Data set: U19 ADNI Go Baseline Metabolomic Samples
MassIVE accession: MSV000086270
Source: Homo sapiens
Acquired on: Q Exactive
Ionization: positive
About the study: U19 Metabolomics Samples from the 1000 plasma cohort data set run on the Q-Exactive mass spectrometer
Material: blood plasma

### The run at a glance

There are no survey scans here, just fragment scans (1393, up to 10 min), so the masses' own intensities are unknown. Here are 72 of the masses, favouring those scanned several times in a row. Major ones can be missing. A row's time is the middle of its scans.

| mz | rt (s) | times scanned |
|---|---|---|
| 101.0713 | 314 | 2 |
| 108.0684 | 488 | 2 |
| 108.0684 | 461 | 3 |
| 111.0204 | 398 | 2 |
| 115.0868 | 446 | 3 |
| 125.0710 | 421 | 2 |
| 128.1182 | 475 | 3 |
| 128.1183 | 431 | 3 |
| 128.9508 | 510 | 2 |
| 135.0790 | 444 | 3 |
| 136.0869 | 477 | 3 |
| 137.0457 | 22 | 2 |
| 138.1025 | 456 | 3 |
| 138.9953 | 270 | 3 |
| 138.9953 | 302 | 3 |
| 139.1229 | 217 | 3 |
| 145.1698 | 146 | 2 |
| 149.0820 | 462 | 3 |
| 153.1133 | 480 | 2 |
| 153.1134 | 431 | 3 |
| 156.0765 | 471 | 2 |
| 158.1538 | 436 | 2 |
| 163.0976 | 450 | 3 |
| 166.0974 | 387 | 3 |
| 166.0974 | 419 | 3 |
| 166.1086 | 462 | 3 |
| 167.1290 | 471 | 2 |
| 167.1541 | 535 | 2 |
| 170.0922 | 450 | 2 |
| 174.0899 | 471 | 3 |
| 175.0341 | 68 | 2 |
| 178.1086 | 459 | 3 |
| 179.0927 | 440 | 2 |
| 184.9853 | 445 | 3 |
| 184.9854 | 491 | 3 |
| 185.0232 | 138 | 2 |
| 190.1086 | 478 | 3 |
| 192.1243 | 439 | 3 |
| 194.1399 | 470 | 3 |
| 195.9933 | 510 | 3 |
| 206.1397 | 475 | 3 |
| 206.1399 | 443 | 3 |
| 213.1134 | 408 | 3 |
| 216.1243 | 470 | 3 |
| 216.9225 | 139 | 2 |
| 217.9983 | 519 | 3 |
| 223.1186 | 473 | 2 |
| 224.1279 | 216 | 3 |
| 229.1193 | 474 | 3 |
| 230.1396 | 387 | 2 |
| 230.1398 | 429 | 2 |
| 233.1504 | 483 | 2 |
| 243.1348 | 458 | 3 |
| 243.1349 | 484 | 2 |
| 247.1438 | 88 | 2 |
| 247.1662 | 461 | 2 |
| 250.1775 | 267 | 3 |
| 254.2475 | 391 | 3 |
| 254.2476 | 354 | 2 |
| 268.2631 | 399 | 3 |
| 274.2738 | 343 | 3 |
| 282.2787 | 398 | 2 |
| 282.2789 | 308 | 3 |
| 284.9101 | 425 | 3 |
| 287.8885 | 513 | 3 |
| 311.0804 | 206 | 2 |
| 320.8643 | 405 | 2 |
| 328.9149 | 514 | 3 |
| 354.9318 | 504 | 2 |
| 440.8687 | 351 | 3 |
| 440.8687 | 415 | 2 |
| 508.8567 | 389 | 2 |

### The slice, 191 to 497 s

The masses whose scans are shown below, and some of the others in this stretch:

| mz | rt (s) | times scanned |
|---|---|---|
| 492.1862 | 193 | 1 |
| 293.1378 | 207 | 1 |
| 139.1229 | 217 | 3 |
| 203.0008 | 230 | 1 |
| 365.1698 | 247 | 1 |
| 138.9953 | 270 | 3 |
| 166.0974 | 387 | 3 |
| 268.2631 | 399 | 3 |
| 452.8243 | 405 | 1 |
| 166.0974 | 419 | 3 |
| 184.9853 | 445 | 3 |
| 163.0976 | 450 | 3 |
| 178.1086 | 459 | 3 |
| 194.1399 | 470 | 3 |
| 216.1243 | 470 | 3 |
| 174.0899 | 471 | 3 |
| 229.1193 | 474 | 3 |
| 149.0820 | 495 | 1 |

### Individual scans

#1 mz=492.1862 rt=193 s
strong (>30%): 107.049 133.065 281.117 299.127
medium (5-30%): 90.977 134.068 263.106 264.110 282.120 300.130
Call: Tentatively Enterolactone 3''-glucuronide, O=C1OCC(Cc2cccc(OC3OC(C(=O)O)C(O)C(O)C3O)c2)C1Cc1cccc(O)c1 or a related isomer (C24H26O10, [M+NH4]+).
Peak formulas, by exact mass: 107.049 C7H7O+; 133.065 C9H9O+; 263.106 C18H15O2+; 281.117 C18H17O3+; 299.127 C18H19O4+ (loss of C6H11NO6)
Possible structures for C24H26O10 [M+NH4]+ (probability): Enterolactone 3''-glucuronide, O=C1OCC(Cc2cccc(OC3OC(C(=O)O)C(O)C(O)C3O)c2)C1Cc1cccc(O)c1: 0.26; Enterolactone 3'-glucuronide, O=C1OCC(Cc2cccc(O)c2)C1Cc1cccc(OC2OC(C(=O)O)C(O)C(O)C2O)c1: 0.24; something else: 0.50

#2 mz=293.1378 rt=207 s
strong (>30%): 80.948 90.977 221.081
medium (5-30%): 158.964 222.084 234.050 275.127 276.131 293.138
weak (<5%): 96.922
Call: Tentative composition C16H21O5+. Much of the strong signal is not assigned to this ion.

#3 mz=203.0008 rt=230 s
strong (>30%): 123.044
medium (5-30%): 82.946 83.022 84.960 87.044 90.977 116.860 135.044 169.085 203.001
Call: Tentative formulas, best first: C7H7O5S+ 0.37. Losses from the precursor: SO3 to 123.044. Low-mass fragments fit 123.044 C7H7O2+.

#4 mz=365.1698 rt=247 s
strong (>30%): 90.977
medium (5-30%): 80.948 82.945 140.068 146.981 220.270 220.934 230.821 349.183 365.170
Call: Tentative composition C14H31NaO7P+. Another ion of the same compound would help confirm this. Much of the strong signal is not assigned to this ion.

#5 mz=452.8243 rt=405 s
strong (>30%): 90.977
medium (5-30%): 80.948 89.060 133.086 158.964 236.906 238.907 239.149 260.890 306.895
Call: Reads as inorganic or metal-containing ion.

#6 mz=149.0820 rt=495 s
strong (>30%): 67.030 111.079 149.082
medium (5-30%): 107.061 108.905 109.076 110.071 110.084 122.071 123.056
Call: Likely formula C7H8N4 ([M+H]+, ion C7H9N4+).
Peak formulas, by exact mass: 67.030 C3H3N2+ (loss of C4H6N2); 107.061 C6H7N2+ (loss of CH2N2); 109.076 C6H9N2+ (loss of CN2); 110.071 C5H8N3+ (loss of C2HN); 122.071 C6H8N3+ (loss of HCN); 149.082 precursor
Possible structures for C7H8N4 [M+H]+ (probability): (2,6-dimethylpyrimidin-4-yl)cyanamide, Cc1cc(NC#N)nc(C)n1: 0.40; (4,6-Dimethylpyrimidin-2-yl)cyanamide, Cc1cc(C)nc(NC#N)n1: 0.14; 5,7-dimethyl-[1,2,4]triazolo[1,5-a]pyrimidine, Cc1cc(C)n2ncnc2n1: 0.10; something else: 0.36

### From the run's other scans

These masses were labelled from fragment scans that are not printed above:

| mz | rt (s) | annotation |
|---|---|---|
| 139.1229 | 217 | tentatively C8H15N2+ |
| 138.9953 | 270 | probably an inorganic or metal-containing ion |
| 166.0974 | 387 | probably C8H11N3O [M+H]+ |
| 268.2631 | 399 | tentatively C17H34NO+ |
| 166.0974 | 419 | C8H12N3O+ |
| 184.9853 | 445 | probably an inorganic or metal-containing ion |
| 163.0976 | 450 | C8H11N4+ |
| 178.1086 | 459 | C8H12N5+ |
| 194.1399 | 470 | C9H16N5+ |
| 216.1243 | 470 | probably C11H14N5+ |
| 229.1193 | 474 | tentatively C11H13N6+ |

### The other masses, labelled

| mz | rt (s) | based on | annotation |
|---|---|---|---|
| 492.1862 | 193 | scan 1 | tentatively Enterolactone 3''-glucuronide or an isomer, C24H26O10 [M+NH4]+ |
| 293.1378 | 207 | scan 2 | tentatively C16H21O5+ (the spectrum may be mixed) |
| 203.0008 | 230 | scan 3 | unknown |
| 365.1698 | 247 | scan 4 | tentatively C14H31NaO7P+ (the spectrum may be mixed) |
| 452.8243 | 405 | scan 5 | probably an inorganic or metal-containing ion |
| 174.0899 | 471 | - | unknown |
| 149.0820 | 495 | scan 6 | probably C7H8N4 [M+H]+ |